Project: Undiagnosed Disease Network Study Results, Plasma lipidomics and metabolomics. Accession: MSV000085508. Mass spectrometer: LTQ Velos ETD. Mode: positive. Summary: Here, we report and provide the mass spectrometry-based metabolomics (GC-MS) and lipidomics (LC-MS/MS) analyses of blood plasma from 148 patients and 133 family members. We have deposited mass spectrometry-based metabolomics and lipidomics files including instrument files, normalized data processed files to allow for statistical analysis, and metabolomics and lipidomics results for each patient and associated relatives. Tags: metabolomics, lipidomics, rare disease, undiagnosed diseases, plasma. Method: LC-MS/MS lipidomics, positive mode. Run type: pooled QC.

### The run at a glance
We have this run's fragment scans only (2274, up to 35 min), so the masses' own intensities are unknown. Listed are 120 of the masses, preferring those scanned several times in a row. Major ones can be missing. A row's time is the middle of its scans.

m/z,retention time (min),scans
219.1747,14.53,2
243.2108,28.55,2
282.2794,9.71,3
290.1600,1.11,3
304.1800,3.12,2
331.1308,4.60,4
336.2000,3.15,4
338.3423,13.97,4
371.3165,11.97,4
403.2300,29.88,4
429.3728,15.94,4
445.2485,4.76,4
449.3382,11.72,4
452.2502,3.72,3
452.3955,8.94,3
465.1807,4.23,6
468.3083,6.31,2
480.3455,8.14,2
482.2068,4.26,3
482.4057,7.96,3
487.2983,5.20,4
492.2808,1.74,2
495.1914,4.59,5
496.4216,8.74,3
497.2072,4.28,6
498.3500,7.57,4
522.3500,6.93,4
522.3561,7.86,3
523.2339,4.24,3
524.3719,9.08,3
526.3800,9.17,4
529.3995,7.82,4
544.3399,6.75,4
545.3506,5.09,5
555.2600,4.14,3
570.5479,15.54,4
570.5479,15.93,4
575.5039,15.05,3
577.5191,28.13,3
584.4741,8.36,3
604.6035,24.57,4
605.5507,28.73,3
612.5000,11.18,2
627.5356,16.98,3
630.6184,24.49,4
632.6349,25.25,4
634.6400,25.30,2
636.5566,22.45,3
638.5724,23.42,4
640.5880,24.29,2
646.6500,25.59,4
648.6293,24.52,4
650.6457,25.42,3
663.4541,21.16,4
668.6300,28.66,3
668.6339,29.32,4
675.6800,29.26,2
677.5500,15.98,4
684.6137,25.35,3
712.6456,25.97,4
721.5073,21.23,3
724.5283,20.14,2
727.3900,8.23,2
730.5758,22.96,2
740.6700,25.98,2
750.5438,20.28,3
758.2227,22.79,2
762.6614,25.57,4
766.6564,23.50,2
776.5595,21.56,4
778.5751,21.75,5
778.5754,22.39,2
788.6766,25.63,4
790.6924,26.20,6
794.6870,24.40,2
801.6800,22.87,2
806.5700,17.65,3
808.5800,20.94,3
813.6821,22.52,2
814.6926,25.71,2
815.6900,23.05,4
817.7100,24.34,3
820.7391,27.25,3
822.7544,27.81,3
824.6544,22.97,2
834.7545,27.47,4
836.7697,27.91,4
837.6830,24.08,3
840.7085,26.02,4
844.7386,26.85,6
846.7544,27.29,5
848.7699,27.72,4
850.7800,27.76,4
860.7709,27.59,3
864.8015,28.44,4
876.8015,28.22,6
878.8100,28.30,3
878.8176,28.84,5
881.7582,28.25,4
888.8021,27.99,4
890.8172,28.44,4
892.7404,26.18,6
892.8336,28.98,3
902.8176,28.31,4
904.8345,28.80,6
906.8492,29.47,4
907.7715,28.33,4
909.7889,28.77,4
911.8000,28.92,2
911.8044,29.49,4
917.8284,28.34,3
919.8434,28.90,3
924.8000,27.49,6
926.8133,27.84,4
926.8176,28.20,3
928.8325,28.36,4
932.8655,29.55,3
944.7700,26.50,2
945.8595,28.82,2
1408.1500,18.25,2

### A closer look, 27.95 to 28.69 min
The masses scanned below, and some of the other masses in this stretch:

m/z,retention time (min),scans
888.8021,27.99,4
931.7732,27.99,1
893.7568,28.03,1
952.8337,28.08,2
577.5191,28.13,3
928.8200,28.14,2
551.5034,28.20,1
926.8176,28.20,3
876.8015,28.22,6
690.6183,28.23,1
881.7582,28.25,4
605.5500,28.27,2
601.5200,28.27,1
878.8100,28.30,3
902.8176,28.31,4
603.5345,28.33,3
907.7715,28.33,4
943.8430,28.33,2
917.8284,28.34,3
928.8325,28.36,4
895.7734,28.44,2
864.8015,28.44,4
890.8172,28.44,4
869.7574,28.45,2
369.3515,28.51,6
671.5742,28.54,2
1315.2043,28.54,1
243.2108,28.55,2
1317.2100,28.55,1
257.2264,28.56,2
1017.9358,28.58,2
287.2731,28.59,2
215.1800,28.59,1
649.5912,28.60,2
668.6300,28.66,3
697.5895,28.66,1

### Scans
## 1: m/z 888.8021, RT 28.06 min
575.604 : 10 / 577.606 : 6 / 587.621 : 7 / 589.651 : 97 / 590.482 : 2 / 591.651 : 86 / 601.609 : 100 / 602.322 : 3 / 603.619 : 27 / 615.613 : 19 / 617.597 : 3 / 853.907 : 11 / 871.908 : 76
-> Ion formula probably C56H106NO6+.

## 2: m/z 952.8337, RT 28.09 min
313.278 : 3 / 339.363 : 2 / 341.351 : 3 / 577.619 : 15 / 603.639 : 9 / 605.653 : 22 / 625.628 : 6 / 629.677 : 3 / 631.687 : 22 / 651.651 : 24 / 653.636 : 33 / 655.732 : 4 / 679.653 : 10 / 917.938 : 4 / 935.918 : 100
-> Ion formula probably C61H110NO6+.

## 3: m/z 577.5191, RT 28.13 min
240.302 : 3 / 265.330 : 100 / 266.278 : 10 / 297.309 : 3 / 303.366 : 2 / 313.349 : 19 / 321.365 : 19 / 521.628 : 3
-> Composition C37H69O4+; not identified further. A better scan would help confirm this.

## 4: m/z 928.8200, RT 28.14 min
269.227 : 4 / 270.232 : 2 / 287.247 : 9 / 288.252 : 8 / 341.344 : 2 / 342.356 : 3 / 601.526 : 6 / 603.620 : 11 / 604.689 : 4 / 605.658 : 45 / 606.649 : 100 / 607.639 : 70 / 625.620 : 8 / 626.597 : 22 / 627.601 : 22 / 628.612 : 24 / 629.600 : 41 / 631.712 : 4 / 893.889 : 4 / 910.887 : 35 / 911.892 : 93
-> Ion formula probably C59H108NO6+. The selected precursor is its M+2 isotope peak.

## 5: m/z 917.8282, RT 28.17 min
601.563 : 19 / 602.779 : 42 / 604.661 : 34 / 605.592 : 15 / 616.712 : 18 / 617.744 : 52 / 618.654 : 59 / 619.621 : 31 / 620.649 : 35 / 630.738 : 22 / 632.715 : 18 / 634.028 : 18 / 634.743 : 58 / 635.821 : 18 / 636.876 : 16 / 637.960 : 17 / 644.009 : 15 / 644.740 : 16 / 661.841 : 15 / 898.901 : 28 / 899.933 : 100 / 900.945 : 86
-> Ion formula probably C57H109N2O6+. A better scan would help confirm this.

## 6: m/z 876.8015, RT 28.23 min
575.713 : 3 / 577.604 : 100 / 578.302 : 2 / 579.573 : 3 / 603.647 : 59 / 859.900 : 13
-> Ion formula probably C55H106NO6+.

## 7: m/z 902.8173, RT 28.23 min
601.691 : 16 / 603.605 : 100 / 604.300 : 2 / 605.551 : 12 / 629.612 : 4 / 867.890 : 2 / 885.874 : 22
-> Composition C57H108NO6+; not identified further. A better scan would help confirm this.

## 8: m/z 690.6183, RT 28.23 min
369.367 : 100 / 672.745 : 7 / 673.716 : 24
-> Ion formula probably C47H80NO2+. Some main peaks are unassigned, so the spectrum may be mixed.

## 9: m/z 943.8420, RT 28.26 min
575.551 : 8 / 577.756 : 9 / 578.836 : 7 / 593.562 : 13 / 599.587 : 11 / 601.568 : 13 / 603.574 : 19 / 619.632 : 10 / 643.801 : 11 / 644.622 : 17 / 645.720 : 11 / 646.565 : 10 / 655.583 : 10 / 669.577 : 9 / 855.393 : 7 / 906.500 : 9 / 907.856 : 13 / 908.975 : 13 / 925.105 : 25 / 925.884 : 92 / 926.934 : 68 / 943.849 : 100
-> Ion formula probably C59H111N2O6+. Another ion of the same compound would help confirm this.

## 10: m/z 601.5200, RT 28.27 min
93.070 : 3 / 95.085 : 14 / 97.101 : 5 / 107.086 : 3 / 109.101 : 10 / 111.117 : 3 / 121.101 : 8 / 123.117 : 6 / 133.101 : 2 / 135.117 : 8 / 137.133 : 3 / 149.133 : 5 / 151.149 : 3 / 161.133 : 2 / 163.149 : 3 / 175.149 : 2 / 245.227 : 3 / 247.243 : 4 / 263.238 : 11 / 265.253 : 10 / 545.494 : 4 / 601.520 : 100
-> Ion formula probably C39H69O4+.
Assigned peaks:
- 93.070 C7H9+
- 95.085 C7H11+
- 97.101 C7H13+
- 107.086 C8H11+
- 109.101 C8H13+
- 111.117 C8H15+
- 121.101 C9H13+
- 123.117 C9H15+
- 133.101 C10H13+
- 135.117 C10H15+
- 137.133 C10H17+
- 149.133 C11H17+
- 151.149 C11H19+
- 161.133 C12H17+
- 163.149 C12H19+
- 175.149 C13H19+
- 245.227 C18H29+
- 247.243 C18H31+
- 263.238 C18H31O+
- 265.253 C18H33O+
- 545.494 C36H65O3+ (C3H4O lost)
- 601.520 C39H69O4+ precursor

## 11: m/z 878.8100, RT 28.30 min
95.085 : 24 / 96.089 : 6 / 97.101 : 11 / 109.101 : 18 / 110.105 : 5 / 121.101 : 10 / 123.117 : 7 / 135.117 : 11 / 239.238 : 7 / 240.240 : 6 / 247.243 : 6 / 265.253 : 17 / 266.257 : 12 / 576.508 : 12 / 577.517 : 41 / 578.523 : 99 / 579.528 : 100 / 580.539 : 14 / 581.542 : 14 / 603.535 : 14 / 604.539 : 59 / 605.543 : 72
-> Ion formula probably C55H106NO6+. The selected precursor is its M+2 isotope peak.

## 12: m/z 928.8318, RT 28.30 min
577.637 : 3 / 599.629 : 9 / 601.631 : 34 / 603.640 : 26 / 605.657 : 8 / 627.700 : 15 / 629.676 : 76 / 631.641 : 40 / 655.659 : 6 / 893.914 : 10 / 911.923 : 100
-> Ion formula probably C59H110NO6+. A better scan would help confirm this.

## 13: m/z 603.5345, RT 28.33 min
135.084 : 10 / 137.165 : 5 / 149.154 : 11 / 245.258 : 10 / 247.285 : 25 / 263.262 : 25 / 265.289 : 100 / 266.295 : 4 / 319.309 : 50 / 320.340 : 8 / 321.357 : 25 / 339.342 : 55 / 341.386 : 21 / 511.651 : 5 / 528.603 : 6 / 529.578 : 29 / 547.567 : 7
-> Ion formula probably C39H71O4+.

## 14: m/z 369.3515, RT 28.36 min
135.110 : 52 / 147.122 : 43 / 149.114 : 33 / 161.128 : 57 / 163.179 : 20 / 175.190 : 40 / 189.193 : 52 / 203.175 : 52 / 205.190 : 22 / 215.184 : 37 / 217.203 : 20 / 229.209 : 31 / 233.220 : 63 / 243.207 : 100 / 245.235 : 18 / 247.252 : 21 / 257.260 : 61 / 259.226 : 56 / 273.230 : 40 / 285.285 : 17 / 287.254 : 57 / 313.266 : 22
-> Ion formula probably C27H45+. A better scan would help confirm this. Some main peaks are unassigned, so the spectrum may be mixed.

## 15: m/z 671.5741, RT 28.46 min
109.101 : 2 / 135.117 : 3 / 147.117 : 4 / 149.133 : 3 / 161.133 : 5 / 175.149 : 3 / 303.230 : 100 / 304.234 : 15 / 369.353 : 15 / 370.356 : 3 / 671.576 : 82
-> Tentatively the lipid CE 18:2 (C45H76O2, [M+Na]+).
Assigned peaks:
- 147.117 C11H15+
- 161.133 C12H17+
- 303.230 C18H32NaO2+
- 369.353 C27H45+
- 671.576 C45H76NaO2+ precursor

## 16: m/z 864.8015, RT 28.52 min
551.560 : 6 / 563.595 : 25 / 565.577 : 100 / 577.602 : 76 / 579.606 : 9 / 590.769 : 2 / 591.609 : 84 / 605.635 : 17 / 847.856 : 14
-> Composition C54H106NO6+; not identified further. A better scan would help confirm this.

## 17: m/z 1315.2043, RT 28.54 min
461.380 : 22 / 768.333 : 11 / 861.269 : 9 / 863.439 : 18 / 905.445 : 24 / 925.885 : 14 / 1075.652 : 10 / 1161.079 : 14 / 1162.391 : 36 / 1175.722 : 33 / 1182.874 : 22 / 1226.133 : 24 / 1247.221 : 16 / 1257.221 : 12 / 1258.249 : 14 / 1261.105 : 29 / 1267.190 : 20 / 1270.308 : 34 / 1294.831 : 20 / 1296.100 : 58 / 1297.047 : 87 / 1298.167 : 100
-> Ion formula probably C90H156NO4+. Another ion of the same compound would help confirm this.

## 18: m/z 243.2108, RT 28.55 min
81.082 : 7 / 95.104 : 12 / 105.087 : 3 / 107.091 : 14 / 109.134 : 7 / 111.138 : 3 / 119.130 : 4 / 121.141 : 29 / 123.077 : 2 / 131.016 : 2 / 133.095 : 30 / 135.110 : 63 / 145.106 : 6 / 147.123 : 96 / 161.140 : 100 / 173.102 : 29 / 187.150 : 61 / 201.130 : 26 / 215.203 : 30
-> Composition C18H27+; not identified further. A better scan would help confirm this. Some main peaks are unassigned, so the spectrum may be mixed.

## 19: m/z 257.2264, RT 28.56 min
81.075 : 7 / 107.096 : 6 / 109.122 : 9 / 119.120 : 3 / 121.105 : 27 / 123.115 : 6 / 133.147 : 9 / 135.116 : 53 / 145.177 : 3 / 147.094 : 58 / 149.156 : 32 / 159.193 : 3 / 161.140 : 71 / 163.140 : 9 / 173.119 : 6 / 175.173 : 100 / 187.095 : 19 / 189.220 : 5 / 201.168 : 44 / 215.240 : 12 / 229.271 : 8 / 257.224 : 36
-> Composition C19H29+; not identified further. A better scan would help confirm this. Some main peaks are unassigned, so the spectrum may be mixed.

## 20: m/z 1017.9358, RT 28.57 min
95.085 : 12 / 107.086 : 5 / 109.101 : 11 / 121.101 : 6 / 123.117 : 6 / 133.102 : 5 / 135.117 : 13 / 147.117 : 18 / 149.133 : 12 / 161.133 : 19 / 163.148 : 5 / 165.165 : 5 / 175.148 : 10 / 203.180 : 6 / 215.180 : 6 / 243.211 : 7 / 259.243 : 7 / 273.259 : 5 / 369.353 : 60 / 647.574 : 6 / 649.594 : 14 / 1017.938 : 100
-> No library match. Formula: undetermined. Small ions: 165.165 C12H21+, 163.148 C12H19+, 161.133 C12H17+, 149.133 C11H17+, 147.117 C11H15+, 135.117 C10H15+, 133.102 C10H13+, 123.117 C9H15+, 121.101 C9H13+, 109.101 C8H13+, 107.086 C8H11+, 95.085 C7H11+.

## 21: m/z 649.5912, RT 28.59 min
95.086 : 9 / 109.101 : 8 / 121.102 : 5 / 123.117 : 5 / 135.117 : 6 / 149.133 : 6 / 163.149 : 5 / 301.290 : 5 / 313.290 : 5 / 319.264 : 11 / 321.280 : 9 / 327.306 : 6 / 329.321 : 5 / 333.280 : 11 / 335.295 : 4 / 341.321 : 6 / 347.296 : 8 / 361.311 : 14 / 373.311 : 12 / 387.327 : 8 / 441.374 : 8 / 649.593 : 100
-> Comes out with scan 15, and the two masses fit one molecule, C45H76O2, as [M+Na]+ there and [M+H]+ here. Tentatively the lipid CE 18:2 (C45H76O2, [M+H]+).
Assigned peaks:
- 95.086 C7H11+
- 109.101 C8H13+
- 121.102 C9H13+
- 123.117 C9H15+
- 135.117 C10H15+
- 149.133 C11H17+
- 163.149 C12H19+
- 301.290 C22H37+
- 313.290 C23H37+
- 319.264 C21H35O2+
- 321.280 C21H37O2+
- 327.306 C24H39+
- 329.321 C24H41+
- 333.280 C22H37O2+
- 335.295 C22H39O2+
- 341.321 C25H41+
- 347.296 C23H39O2+
- 361.311 C24H41O2+
- 373.311 C25H41O2+
- 387.327 C26H43O2+
- 441.374 C30H49O2+
- 649.593 C45H77O2+ precursor

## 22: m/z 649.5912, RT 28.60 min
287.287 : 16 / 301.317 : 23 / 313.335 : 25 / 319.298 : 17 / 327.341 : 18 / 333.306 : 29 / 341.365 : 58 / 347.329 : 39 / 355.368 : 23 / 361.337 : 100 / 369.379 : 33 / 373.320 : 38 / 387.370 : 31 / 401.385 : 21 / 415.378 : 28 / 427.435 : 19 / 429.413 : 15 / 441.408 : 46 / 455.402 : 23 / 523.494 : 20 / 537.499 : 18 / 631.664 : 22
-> Appears at about the same time as scan 15, and the two masses fit one molecule, C45H76O2, as [M+Na]+ there and [M+H]+ here. That would make the ion C45H77O2+.

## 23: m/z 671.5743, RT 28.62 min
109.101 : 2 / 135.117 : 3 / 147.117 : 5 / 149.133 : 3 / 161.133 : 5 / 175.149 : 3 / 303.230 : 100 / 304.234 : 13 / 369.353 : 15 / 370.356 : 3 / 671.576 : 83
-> Tentatively the lipid CE 18:2 (C45H76O2, [M+Na]+).
Assigned peaks:
- 147.117 C11H15+
- 161.133 C12H17+
- 303.230 C18H32NaO2+
- 369.353 C27H45+
- 671.576 C45H76NaO2+ precursor

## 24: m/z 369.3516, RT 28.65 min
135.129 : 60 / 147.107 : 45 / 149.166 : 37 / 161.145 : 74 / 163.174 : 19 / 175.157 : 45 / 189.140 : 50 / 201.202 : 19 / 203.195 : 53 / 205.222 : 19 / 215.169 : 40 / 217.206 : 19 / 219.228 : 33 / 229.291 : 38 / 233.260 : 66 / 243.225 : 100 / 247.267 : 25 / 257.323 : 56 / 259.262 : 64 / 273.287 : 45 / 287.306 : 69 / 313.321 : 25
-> Composition C27H45+; not identified further. A better scan would help confirm this. Some main peaks are unassigned, so the spectrum may be mixed.

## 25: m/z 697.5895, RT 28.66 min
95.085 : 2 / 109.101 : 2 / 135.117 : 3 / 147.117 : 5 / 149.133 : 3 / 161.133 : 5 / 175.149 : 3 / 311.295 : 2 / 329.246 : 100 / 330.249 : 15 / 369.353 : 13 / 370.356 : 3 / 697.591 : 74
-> Likely formula C47H78O2 ([M+Na]+, ion C47H78NaO2+).
Assigned peaks:
- 147.117 C11H15+
- 161.133 C12H17+
- 329.246 C20H34NaO2+
- 369.353 C27H45+
- 697.591 C47H78NaO2+ precursor

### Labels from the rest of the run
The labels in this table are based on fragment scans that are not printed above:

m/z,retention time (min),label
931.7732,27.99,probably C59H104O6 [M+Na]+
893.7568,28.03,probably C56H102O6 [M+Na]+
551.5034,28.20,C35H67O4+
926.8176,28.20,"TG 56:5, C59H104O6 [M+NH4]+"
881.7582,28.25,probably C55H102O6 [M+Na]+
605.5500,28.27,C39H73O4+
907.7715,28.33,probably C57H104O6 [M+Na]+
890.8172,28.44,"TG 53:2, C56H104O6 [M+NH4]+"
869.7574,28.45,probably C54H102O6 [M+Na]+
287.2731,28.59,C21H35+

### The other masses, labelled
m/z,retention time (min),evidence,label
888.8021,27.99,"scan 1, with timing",probably [M+NH4]+ of the molecule that gives 893.7568 (C56H102O6)
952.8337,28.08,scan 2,tentatively C61H110NO6+
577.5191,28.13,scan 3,probably C37H69O4+
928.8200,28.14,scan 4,perhaps an isotope peak of C59H108NO6+
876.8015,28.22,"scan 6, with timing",probably [M+NH4]+ of the molecule that gives 881.7582 (C55H102O6)
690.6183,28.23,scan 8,tentatively C47H80NO2+ (the spectrum may be mixed)
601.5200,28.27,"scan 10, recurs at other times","tentatively C39H69O4+ (perhaps background, or a peak's tail)"
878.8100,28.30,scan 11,perhaps an isotope peak of C55H106NO6+
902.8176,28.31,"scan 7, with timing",probably [M+NH4]+ of the molecule that gives 907.7715 (C57H104O6)
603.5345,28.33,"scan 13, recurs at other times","tentatively C39H71O4+ (perhaps background, or a peak's tail)"
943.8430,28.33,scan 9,tentatively C59H111N2O6+
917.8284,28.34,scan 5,tentatively C57H109N2O6+
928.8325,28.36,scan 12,tentatively C59H110NO6+
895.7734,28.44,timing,probably [M+Na]+ of the molecule that gives 890.8172 (TG 53:2)
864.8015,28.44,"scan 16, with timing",probably [M+NH4]+ of the molecule that gives 869.7574 (C54H102O6)
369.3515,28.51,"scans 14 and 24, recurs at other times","tentatively C27H45+ (the spectrum may be mixed) (perhaps background, or a peak's tail)"
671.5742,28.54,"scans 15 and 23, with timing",probably [M+Na]+ of the molecule that gives 649.5912 (tentatively CE 18:2)
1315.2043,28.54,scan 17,tentatively C90H156NO4+
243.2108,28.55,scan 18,probably C18H27+ (the spectrum may be mixed)
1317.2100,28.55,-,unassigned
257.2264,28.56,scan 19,probably C19H29+ (the spectrum may be mixed)
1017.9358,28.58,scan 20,unassigned
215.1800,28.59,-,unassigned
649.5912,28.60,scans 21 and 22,"tentatively CE 18:2, C45H76O2 [M+H]+"
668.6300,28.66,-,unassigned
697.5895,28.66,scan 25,probably C47H78O2 [M+Na]+

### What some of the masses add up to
- At 28.03 min, 2 masses probably come from one molecule, C56H102O6: 893.7568 [M+Na]+ and 888.8021 [M+NH4]+.
- At 28.25 min, 2 masses probably come from one molecule, C55H102O6: 881.7582 [M+Na]+ and 876.8015 [M+NH4]+.
- At 28.33 min, 2 masses probably come from one molecule, C57H104O6: 907.7715 [M+Na]+ and 902.8176 [M+NH4]+.
- At 28.44 min, 2 masses probably come from one molecule, TG 53:2 (C56H104O6): 890.8172 [M+NH4]+ and 895.7734 [M+Na]+.
- At 28.45 min, 2 masses probably come from one molecule, C54H102O6: 869.7574 [M+Na]+ and 864.8015 [M+NH4]+.
- At 28.60 min, 2 masses probably come from one molecule, tentatively CE 18:2 (C45H76O2): 649.5912 [M+H]+ and 671.5742 [M+Na]+.